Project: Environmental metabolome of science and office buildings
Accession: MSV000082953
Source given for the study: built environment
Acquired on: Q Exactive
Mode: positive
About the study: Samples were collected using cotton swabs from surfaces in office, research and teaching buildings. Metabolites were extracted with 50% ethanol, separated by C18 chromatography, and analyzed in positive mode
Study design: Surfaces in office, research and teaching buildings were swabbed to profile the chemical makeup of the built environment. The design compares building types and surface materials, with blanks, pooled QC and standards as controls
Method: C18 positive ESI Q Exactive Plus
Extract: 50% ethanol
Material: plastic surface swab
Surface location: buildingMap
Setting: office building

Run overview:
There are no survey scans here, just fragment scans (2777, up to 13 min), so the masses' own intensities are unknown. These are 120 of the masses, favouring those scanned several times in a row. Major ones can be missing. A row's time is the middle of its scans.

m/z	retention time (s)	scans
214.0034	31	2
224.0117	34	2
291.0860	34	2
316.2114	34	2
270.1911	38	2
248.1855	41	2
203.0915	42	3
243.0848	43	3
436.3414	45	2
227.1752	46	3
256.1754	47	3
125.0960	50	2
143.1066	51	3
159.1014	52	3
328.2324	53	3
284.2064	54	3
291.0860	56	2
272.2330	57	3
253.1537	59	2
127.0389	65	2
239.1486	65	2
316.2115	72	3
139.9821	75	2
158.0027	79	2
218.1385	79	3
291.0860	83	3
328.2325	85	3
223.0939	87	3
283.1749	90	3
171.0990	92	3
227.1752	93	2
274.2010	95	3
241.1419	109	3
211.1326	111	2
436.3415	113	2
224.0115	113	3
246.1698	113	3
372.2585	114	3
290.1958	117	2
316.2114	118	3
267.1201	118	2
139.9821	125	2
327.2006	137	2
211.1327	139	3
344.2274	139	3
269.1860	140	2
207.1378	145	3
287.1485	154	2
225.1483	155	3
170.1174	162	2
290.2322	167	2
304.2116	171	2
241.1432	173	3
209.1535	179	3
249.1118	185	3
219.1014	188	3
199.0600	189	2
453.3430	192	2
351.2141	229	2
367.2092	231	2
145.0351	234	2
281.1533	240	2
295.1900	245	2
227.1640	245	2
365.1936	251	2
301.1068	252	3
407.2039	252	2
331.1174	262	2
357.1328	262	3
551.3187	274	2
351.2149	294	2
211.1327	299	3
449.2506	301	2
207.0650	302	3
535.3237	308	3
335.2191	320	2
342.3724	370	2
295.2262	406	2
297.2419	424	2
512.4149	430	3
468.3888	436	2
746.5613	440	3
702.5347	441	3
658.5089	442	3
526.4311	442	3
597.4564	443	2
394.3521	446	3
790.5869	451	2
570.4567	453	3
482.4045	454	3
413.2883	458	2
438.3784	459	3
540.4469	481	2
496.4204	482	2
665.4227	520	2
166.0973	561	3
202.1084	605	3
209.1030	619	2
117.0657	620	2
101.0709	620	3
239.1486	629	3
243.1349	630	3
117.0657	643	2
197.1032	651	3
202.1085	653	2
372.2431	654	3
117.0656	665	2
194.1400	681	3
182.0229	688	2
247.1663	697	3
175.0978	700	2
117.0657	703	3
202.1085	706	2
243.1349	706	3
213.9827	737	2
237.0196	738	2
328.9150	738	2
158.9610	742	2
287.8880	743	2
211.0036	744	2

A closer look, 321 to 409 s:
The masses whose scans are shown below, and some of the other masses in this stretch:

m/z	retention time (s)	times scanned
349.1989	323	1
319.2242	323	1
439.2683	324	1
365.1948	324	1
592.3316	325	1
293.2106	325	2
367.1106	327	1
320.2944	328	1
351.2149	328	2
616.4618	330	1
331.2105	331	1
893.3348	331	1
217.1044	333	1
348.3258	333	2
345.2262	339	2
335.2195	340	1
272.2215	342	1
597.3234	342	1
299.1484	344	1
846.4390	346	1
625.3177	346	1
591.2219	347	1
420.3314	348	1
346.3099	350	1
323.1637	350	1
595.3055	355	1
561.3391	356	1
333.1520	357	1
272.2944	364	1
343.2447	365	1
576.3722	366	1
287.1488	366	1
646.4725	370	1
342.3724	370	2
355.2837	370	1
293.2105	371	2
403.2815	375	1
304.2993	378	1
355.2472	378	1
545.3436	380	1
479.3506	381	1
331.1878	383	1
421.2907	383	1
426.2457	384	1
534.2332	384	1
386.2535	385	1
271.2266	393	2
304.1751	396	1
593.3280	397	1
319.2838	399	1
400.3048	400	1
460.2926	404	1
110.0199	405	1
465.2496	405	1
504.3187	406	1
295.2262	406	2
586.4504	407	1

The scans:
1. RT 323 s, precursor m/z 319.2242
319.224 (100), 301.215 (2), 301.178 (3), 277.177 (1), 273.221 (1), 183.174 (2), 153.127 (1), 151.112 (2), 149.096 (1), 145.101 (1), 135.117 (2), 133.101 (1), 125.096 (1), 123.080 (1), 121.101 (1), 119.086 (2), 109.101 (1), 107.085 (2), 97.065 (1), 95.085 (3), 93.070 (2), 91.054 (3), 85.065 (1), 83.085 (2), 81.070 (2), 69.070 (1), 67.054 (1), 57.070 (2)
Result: Ion formula C18H32NaO3+; adduct and structure open. Another ion of the same compound would help confirm this. Estimated probability 0.98.
Peak assignments: m/z 57.070 C4H9+ | m/z 67.054 C5H7+ | m/z 69.070 C5H9+ | m/z 81.070 C6H9+ | m/z 83.085 C6H11+ | m/z 85.065 C5H9O+ | m/z 91.054 C7H7+ | m/z 93.070 C7H9+ | m/z 95.085 C7H11+ | m/z 97.065 C6H9O+ | m/z 107.085 C8H11+ | m/z 109.101 C8H13+ | m/z 119.086 C9H11+ | m/z 121.101 C9H13+ | m/z 123.080 C8H11O+ | m/z 125.096 C8H13O+ | m/z 133.101 C10H13+ | m/z 135.117 C10H15+ | m/z 145.101 C11H13+ | m/z 149.096 C10H13O+ | m/z 151.112 C10H15O+ | m/z 153.127 C10H17O+ | m/z 183.174 C12H23O+ | m/z 277.177 C15H26NaO3+ (C3H6 lost) | m/z 319.224 precursor

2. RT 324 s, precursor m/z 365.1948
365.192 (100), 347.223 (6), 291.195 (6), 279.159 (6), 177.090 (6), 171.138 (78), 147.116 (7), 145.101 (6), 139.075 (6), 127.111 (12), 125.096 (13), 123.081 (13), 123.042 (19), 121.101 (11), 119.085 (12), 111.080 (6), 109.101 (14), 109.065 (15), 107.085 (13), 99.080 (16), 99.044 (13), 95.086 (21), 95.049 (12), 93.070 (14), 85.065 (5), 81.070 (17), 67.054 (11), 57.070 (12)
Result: Ion C18H30NaO6+, likely [M+Na]+ of C18H30O6; structure open. Estimated probability 0.95.
Peak assignments: m/z 57.070 C4H9+ | m/z 67.054 C5H7+ | m/z 81.070 C6H9+ | m/z 85.065 C5H9O+ | m/z 93.070 C7H9+ | m/z 95.049 C6H7O+ | m/z 95.086 C7H11+ | m/z 99.044 C5H7O2+ | m/z 99.080 C6H11O+ | m/z 107.085 C8H11+ | m/z 109.065 C7H9O+ | m/z 109.101 C8H13+ | m/z 111.080 C7H11O+ | m/z 119.085 C9H11+ | m/z 121.101 C9H13+ | m/z 123.042 C5H8NaO2+ | m/z 123.081 C8H11O+ | m/z 125.096 C8H13O+ | m/z 127.111 C8H15O+ | m/z 139.075 C8H11O2+ | m/z 145.101 C11H13+ | m/z 147.116 C11H15+ | m/z 171.138 C10H19O2+ | m/z 177.090 C11H13O2+ | m/z 279.159 C16H23O4+ | m/z 291.195 C18H27O3+ | m/z 365.192 precursor

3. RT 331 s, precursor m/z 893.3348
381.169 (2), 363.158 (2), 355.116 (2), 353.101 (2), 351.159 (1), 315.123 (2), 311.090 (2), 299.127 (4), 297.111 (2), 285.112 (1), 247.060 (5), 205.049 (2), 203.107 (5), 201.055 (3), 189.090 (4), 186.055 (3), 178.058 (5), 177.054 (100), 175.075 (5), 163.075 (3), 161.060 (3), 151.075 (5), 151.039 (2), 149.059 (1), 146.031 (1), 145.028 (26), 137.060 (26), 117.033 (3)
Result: Ion formula C50H53O15+; adduct and structure open. Estimated probability 0.94.
Peak assignments: m/z 137.060 C8H9O2+ | m/z 145.028 C9H5O2+ | m/z 151.075 C9H11O2+ | m/z 175.075 C11H11O2+ | m/z 177.054 C10H9O3+ | m/z 203.107 C13H15O2+ | m/z 247.060 C13H11O5+

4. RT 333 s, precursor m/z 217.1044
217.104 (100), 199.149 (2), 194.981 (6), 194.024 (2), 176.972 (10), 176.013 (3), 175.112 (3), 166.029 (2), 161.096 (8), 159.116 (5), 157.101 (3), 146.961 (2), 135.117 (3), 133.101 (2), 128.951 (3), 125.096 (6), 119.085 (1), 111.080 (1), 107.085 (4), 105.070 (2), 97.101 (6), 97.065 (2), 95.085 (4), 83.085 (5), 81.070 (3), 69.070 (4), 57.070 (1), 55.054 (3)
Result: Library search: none. Formula: undetermined. Fragments with one fitting formula: 159.116 C12H15+, 157.101 C12H13+, 133.101 C10H13+, 119.085 C9H11+, 107.085 C8H11+, 105.070 C8H9+, 81.070 C6H9+, 57.070 C4H9+, 55.054 C4H7+.

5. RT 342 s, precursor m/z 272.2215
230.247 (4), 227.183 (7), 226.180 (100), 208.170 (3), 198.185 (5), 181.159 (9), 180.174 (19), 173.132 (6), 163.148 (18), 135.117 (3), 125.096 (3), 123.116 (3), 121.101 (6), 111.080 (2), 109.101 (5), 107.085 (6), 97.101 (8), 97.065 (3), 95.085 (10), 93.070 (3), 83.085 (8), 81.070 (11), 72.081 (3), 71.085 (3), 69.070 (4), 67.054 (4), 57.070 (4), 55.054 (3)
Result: Ion formula C15H30NO3+; adduct and structure open. Estimated probability 1.00.
Peak assignments: m/z 81.070 C6H9+ | m/z 83.085 C6H11+ | m/z 95.085 C7H11+ | m/z 97.101 C7H13+ | m/z 107.085 C8H11+ | m/z 109.101 C8H13+ | m/z 121.101 C9H13+ | m/z 163.148 C12H19+ | m/z 173.132 C13H17+ | m/z 180.174 C12H22N+ (C3H8O3 lost) | m/z 181.159 C12H21O+ (C3H9NO2 lost) | m/z 198.185 C12H24NO+ (C3H6O2 lost) | m/z 226.180 C13H24NO2+ (C2H6O lost)

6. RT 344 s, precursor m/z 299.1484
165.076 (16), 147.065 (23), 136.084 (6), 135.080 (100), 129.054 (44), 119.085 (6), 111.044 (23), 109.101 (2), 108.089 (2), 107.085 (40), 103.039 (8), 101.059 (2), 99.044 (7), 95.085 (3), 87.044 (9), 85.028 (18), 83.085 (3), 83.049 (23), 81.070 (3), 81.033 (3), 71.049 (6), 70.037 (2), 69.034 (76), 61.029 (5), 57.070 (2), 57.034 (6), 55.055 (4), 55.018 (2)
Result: Ion C15H23O6+, likely [M+H]+ of C15H22O6; structure open. Estimated probability 0.98.
Chance of each structure for C15H22O6 [M+H]+: Cc1ccc(C2OCC(O)C(C(O)C(O)CO)O2)cc1C, p=14% | Cc1ccc(C2OC(CO)C(O)C(C(O)CO)O2)cc1C, p=11% | Cc1ccc(C2OCC(O)C(C(O)C(O)CO)O2)c(C)c1, p=5% | something else, p=70%
Peak assignments: m/z 57.034 C3H5O+ | m/z 61.029 C2H5O2+ | m/z 69.034 C4H5O+ | m/z 71.049 C4H7O+ | m/z 83.049 C5H7O+ | m/z 85.028 C4H5O2+ | m/z 87.044 C4H7O2+ | m/z 99.044 C5H7O2+ | m/z 103.039 C4H7O3+ | m/z 107.085 C8H11+ | m/z 111.044 C6H7O2+ | m/z 119.085 C9H11+ | m/z 129.054 C6H9O3+ | m/z 135.080 C9H11O+ | m/z 147.065 C6H11O4+ | m/z 165.076 C6H13O5+

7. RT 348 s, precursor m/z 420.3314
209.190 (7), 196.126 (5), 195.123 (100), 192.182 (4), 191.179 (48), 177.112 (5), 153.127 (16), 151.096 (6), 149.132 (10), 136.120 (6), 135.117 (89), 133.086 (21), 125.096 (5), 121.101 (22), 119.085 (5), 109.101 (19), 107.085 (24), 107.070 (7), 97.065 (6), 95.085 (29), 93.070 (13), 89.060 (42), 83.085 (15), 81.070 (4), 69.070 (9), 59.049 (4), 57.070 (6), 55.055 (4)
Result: Ion C22H46NO6+, likely [M+NH4]+ of C22H42O6; structure open. Estimated probability 0.91.
Peak assignments: m/z 55.055 C4H7+ | m/z 57.070 C4H9+ | m/z 59.049 C3H7O+ | m/z 69.070 C5H9+ | m/z 81.070 C6H9+ | m/z 83.085 C6H11+ | m/z 93.070 C7H9+ | m/z 95.085 C7H11+ | m/z 97.065 C6H9O+ | m/z 107.070 C4H11O3+ | m/z 107.085 C8H11+ | m/z 109.101 C8H13+ | m/z 119.085 C9H11+ | m/z 121.101 C9H13+ | m/z 125.096 C8H13O+ | m/z 135.117 C10H15+ | m/z 149.132 C11H17+ | m/z 151.096 C6H15O4+ | m/z 153.127 C10H17O+ | m/z 191.179 C14H23+ | m/z 195.123 C8H19O5+ | m/z 209.190 C14H25O+

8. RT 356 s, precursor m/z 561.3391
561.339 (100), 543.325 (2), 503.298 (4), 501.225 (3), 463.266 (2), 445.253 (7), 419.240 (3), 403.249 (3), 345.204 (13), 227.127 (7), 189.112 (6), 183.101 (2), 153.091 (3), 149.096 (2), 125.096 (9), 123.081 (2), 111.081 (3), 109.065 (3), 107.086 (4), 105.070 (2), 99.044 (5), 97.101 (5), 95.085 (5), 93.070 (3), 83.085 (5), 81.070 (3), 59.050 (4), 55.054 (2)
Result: Ion C30H50NaO8+, likely [M+Na]+ of C30H50O8; structure open. Estimated probability 0.91.
Peak assignments: m/z 55.054 C4H7+ | m/z 59.050 C3H7O+ | m/z 81.070 C6H9+ | m/z 83.085 C6H11+ | m/z 93.070 C7H9+ | m/z 95.085 C7H11+ | m/z 97.101 C7H13+ | m/z 99.044 C5H7O2+ | m/z 105.070 C8H9+ | m/z 107.086 C8H11+ | m/z 109.065 C7H9O+ | m/z 111.081 C7H11O+ | m/z 123.081 C8H11O+ | m/z 125.096 C8H13O+ | m/z 149.096 C10H13O+ | m/z 153.091 C9H13O2+ | m/z 183.101 C10H15O3+ | m/z 189.112 C9H17O4+ | m/z 227.127 C12H19O4+ | m/z 345.204 C19H30NaO4+ | m/z 419.240 C22H36NaO6+ | m/z 463.266 C24H40NaO7+ (C6H10O lost) | m/z 561.339 precursor

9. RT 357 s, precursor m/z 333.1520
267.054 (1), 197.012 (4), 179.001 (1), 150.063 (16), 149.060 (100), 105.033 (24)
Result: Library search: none. Formula candidates: C13H26NaO8+, score 0.10.

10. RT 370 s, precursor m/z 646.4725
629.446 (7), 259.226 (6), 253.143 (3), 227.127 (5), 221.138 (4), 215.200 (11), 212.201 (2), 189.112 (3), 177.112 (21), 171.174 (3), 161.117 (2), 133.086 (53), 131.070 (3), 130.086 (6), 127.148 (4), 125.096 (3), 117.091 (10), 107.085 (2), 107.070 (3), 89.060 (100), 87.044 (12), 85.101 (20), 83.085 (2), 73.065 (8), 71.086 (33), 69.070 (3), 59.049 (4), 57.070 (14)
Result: Ion formula C31H68NO12+; adduct and structure open. Estimated probability 1.00. Class: Organooxygen compounds.
Peak assignments: m/z 57.070 C4H9+ | m/z 59.049 C3H7O+ | m/z 71.086 C5H11+ | m/z 73.065 C4H9O+ | m/z 85.101 C6H13+ | m/z 87.044 C4H7O2+ | m/z 89.060 C4H9O2+ | m/z 117.091 C6H13O2+ | m/z 127.148 C9H19+ | m/z 133.086 C6H13O3+ | m/z 177.112 C8H17O4+ | m/z 215.200 C13H27O2+ | m/z 221.138 C10H21O5+ | m/z 227.127 C12H19O4+ | m/z 259.226 C15H31O3+ | m/z 629.446 C31H65O12+ (NH3 lost)

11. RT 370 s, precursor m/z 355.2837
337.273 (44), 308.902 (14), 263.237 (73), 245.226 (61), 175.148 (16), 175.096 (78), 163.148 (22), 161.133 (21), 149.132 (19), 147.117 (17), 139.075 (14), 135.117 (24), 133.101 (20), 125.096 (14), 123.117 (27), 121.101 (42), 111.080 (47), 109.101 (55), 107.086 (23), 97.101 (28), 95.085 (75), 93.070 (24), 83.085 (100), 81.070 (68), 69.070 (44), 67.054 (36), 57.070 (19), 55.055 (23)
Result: Ion C21H39O4+, likely [M+H]+ of C21H38O4; structure open. Estimated probability 0.94. Class: Fatty Acyls.
Peak assignments: m/z 55.055 C4H7+ | m/z 57.070 C4H9+ | m/z 67.054 C5H7+ | m/z 69.070 C5H9+ | m/z 81.070 C6H9+ | m/z 83.085 C6H11+ | m/z 93.070 C7H9+ | m/z 95.085 C7H11+ | m/z 97.101 C7H13+ | m/z 107.086 C8H11+ | m/z 109.101 C8H13+ | m/z 111.080 C7H11O+ | m/z 121.101 C9H13+ | m/z 123.117 C9H15+ | m/z 125.096 C8H13O+ | m/z 133.101 C10H13+ | m/z 135.117 C10H15+ | m/z 139.075 C8H11O2+ | m/z 147.117 C11H15+ | m/z 149.132 C11H17+ | m/z 161.133 C12H17+ | m/z 163.148 C12H19+ | m/z 175.096 C8H15O4+ | m/z 175.148 C13H19+ | m/z 245.226 C18H29+ | m/z 263.237 C18H31O+ (C3H8O3 lost) | m/z 337.273 C21H37O3+ (H2O lost)

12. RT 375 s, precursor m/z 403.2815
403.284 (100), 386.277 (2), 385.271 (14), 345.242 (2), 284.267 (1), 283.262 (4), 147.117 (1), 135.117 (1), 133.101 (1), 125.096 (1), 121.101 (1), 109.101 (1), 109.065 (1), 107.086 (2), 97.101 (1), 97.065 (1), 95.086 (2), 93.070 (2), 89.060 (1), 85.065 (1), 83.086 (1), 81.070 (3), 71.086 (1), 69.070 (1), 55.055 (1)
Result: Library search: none. Formula candidates: C23H40NaO4+, score 0.27. Mass differences fit H2O to 385.271. Fragments with one fitting formula: 147.117 C11H15+, 109.101 C8H13+, 107.086 C8H11+, 97.101 C7H13+, 95.086 C7H11+, 93.070 C7H9+, 81.070 C6H9+, 69.070 C5H9+.

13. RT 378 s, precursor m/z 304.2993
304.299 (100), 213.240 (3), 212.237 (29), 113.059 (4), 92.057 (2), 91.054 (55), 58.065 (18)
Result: Ion formula C21H38N+; adduct and structure open. Estimated probability 1.00. Class: Benzene and substituted derivatives.
Peak assignments: m/z 58.065 C3H8N+ | m/z 91.054 C7H7+ | m/z 212.237 C14H30N+ (C7H8 lost) | m/z 304.299 precursor

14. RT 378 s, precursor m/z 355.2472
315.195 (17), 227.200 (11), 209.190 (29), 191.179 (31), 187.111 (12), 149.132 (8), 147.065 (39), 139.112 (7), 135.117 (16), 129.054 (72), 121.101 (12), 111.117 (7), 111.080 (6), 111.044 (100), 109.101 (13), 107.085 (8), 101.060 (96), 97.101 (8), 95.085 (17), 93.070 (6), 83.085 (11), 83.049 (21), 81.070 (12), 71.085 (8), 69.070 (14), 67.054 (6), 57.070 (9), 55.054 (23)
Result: Ion formula C20H35O5+; adduct and structure open. Estimated probability 0.98.
Peak assignments: m/z 55.054 C4H7+ | m/z 57.070 C4H9+ | m/z 67.054 C5H7+ | m/z 69.070 C5H9+ | m/z 71.085 C5H11+ | m/z 81.070 C6H9+ | m/z 83.049 C5H7O+ | m/z 83.085 C6H11+ | m/z 93.070 C7H9+ | m/z 95.085 C7H11+ | m/z 97.101 C7H13+ | m/z 101.060 C5H9O2+ | m/z 107.085 C8H11+ | m/z 109.101 C8H13+ | m/z 111.044 C6H7O2+ | m/z 111.080 C7H11O+ | m/z 111.117 C8H15+ | m/z 121.101 C9H13+ | m/z 129.054 C6H9O3+ | m/z 135.117 C10H15+ | m/z 139.112 C9H15O+ | m/z 147.065 C6H11O4+ | m/z 149.132 C11H17+ | m/z 187.111 C13H15O+ | m/z 191.179 C14H23+ | m/z 209.190 C14H25O+ | m/z 227.200 C14H27O2+

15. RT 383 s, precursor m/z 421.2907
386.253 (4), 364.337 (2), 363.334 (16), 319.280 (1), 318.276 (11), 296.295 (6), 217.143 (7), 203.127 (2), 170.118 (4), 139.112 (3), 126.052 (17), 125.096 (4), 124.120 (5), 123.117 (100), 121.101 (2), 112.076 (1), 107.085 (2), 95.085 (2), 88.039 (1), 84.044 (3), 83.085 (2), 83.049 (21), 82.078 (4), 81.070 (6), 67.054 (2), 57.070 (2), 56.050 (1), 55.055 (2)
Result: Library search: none. Formula candidates: C20H41N2O7+, score 0.28. Fragments with one fitting formula: 123.117 C9H15+, 83.049 C5H7O+, 81.070 C6H9+.

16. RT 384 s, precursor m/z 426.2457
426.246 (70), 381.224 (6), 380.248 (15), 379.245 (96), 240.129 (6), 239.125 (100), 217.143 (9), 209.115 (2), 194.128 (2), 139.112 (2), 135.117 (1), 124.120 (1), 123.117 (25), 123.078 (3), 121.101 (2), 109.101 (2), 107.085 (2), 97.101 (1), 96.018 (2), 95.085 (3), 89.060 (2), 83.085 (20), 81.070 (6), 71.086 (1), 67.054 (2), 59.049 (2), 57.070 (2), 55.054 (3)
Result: Tentative composition C20H37NNaO7+. Another ion of the same compound would help confirm this. Estimated probability 0.52.
Peak assignments: m/z 81.070 C6H9+ | m/z 83.085 C6H11+ | m/z 123.117 C9H15+ | m/z 217.143 C11H21O4+ | m/z 239.125 C11H20NaO4+ | m/z 381.224 C19H34NaO6+ (CH3NO lost) | m/z 426.246 precursor

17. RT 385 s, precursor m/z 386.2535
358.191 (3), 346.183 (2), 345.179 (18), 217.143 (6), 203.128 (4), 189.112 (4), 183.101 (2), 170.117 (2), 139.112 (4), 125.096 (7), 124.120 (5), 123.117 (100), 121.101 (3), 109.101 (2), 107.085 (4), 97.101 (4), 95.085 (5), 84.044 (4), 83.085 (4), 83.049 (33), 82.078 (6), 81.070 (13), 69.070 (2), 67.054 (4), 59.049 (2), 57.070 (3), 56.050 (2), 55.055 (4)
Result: Tentative composition C20H36NO6+. Estimated probability 0.80.
Peak assignments: m/z 55.055 C4H7+ | m/z 67.054 C5H7+ | m/z 81.070 C6H9+ | m/z 83.049 C5H7O+ | m/z 84.044 C4H6NO+ | m/z 95.085 C7H11+ | m/z 123.117 C9H15+ | m/z 125.096 C8H13O+ | m/z 139.112 C9H15O+ | m/z 189.112 C9H17O4+ | m/z 217.143 C11H21O4+

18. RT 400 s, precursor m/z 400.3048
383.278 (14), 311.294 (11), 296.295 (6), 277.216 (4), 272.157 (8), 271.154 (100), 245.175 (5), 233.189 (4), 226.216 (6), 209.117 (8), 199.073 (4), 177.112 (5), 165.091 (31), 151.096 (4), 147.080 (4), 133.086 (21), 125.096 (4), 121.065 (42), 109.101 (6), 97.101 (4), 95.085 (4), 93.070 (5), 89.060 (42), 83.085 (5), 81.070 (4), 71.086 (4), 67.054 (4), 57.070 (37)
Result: Likely Triton X-45(n=4), CC(C)(C)CC(C)(C)c1ccc(OCCOCCOCCOCCO)cc1 (C22H38O5, [M+NH4]+). Estimated probability 0.78. Class: Benzene and substituted derivatives.
Chance of each structure for C22H38O5 [M+NH4]+: Triton X-45(n=4), CC(C)(C)CC(C)(C)c1ccc(OCCOCCOCCOCCO)cc1, p=78% | something else, p=22%
Peak assignments: m/z 57.070 C4H9+ (*C(C)(C)C) | m/z 71.086 C5H11+ (*CC(C)(C)C) | m/z 83.085 C6H11+ | m/z 93.070 C7H9+ | m/z 95.085 C7H11+ | m/z 97.101 C7H13+ | m/z 109.101 C8H13+ | m/z 121.065 C8H9O+ | m/z 125.096 C8H13O+ | m/z 147.080 C10H11O+ | m/z 165.091 C10H13O2+ | m/z 209.117 C12H17O3+ | m/z 226.216 C14H28NO+ | m/z 245.175 C13H25O4+ | m/z 271.154 C14H23O5+ (*c1ccc(OCCOCCOCCOCCO)cc1) | m/z 296.295 C19H38NO+ | m/z 311.294 C20H39O2+ (C2H3NO3 lost) | m/z 383.278 C22H39O5+ (NH3 lost)

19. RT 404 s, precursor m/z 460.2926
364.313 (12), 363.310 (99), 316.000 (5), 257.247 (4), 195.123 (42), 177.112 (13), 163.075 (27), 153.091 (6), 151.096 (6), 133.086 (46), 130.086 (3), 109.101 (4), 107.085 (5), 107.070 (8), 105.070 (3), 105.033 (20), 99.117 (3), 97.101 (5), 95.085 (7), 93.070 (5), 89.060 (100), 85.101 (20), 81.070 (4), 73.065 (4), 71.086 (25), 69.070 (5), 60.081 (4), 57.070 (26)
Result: Tentatively CCCCCCCCCCCCOCCOCCOCCOCCOS(=O)(=O)O or a related isomer (C20H42O8S, [M+NH4]+). Estimated probability 0.55. Class: Organic sulfuric acids and derivatives.
Peak assignments: m/z 57.070 C4H9+ | m/z 69.070 C5H9+ | m/z 71.086 C5H11+ | m/z 81.070 C6H9+ | m/z 85.101 C6H13+ | m/z 89.060 C4H9O2+ | m/z 93.070 C7H9+ | m/z 95.085 C7H11+ | m/z 97.101 C7H13+ | m/z 105.033 C7H5O+ | m/z 107.070 C4H11O3+ | m/z 107.085 C8H11+ | m/z 109.101 C8H13+ | m/z 133.086 C6H13O3+ | m/z 151.096 C6H15O4+ | m/z 153.091 C9H13O2+ | m/z 163.075 C10H11O2+ | m/z 177.112 C8H17O4+ | m/z 195.123 C8H19O5+ | m/z 363.310 C20H43O5+ (H3NO3S lost)

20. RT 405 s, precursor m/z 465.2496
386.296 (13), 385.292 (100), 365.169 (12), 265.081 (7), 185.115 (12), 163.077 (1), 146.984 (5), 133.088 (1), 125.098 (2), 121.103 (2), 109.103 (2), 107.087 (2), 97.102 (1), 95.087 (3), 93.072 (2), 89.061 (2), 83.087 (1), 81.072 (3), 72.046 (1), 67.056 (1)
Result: Elutes with scan 19, and together they fit one molecule, C20H42O8S, as [M+NH4]+ there and [M+Na]+ here. Tentatively CCCCCCCCCCCCOCCOCCOCCOCCOS(=O)(=O)O or a related isomer (C20H42O8S, [M+Na]+). This scan alone may not settle the call. Estimated probability 0.60.
Peak assignments: m/z 185.115 C8H18NaO3+ | m/z 385.292 C20H42NaO5+ (SO3 lost)

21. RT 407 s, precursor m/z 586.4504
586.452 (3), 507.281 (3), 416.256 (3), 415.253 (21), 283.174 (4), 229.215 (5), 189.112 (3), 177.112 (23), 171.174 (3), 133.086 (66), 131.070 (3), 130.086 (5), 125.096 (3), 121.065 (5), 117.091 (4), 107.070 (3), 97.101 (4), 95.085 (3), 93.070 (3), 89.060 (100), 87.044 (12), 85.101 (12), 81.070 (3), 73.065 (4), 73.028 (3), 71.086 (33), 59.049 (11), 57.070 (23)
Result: Tentatively CCCCCCCCCCCOCCOCCOCCOCCOCCOCCOCCOCCOCCO or a related isomer (C29H60O10, [M+NH4]+). Estimated probability 0.60. Class: Organooxygen compounds.
Peak assignments: m/z 57.070 C4H9+ | m/z 59.049 C3H7O+ | m/z 71.086 C5H11+ | m/z 73.065 C4H9O+ | m/z 85.101 C6H13+ | m/z 87.044 C4H7O2+ | m/z 89.060 C4H9O2+ | m/z 117.091 C6H13O2+ | m/z 121.065 C8H9O+ | m/z 133.086 C6H13O3+ | m/z 177.112 C8H17O4+ | m/z 229.215 C14H29O2+ | m/z 415.253 C18H39O10+ | m/z 586.452 precursor

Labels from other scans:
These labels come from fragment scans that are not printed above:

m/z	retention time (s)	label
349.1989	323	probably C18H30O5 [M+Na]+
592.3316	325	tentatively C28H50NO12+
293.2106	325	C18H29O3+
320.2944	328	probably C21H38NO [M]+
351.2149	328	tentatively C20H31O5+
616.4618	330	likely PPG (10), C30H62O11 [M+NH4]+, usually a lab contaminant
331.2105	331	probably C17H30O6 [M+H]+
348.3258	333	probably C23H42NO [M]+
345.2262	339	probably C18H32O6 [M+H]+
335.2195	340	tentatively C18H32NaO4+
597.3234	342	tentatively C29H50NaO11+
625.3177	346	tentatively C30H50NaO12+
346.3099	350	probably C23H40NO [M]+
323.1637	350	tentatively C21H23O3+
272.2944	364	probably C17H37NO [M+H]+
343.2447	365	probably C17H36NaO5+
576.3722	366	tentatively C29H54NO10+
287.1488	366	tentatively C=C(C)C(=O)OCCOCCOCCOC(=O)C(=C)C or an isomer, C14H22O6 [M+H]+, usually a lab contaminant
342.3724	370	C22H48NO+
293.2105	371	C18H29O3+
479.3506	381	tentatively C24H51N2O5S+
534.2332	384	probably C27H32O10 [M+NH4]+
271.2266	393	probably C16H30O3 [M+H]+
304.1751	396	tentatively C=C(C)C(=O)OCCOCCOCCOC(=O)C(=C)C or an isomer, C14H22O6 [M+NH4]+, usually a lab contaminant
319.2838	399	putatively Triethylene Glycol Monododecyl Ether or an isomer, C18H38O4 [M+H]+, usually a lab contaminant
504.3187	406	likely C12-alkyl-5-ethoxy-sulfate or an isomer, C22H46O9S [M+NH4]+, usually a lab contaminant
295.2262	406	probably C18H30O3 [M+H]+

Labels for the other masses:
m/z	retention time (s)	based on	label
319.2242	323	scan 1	probably C18H32NaO3+
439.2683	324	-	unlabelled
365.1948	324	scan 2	probably C18H30O6 [M+Na]+
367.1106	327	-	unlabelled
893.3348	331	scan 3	C50H53O15+
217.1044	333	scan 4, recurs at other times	unlabelled (perhaps background, or a peak's tail)
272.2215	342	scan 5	C15H30NO3+
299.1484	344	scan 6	probably C15H22O6 [M+H]+
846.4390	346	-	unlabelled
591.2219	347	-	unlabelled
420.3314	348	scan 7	probably C22H42O6 [M+NH4]+
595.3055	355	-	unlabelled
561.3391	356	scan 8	probably C30H50O8 [M+Na]+
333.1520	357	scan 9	unlabelled
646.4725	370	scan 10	C31H68NO12+, in a PEG-type series, so probably a contaminant
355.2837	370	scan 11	probably C21H38O4 [M+H]+
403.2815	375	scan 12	unlabelled
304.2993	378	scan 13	C21H38N+
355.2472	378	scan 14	C20H35O5+
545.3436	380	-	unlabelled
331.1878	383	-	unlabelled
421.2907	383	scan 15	unlabelled
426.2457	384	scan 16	tentatively C20H37NNaO7+
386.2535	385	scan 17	tentatively C20H36NO6+
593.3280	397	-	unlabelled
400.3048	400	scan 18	likely Triton X-45(n=4), C22H38O5 [M+NH4]+, usually a lab contaminant
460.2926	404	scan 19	tentatively CCCCCCCCCCCCOCCOCCOCCOCCOS(=O)(=O)O or an isomer, C20H42O8S [M+NH4]+, usually a lab contaminant
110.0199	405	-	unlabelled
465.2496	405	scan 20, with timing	probably [M+Na]+ of the molecule that gives 460.2926 (tentatively CCCCCCCCCCCCOCCOCCOCCOCCOS(=O)(=O)O or an isomer), usually a lab contaminant
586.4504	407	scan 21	tentatively CCCCCCCCCCCOCCOCCOCCOCCOCCOCCOCCOCCOCCO or an isomer, C29H60O10 [M+NH4]+, usually a lab contaminant

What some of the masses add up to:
- At 404 s, 2 masses probably come from one molecule, tentatively CCCCCCCCCCCCOCCOCCOCCOCCOS(=O)(=O)O or an isomer (C20H42O8S), usually a lab contaminant: 460.2926 [M+NH4]+ and 465.2496 [M+Na]+.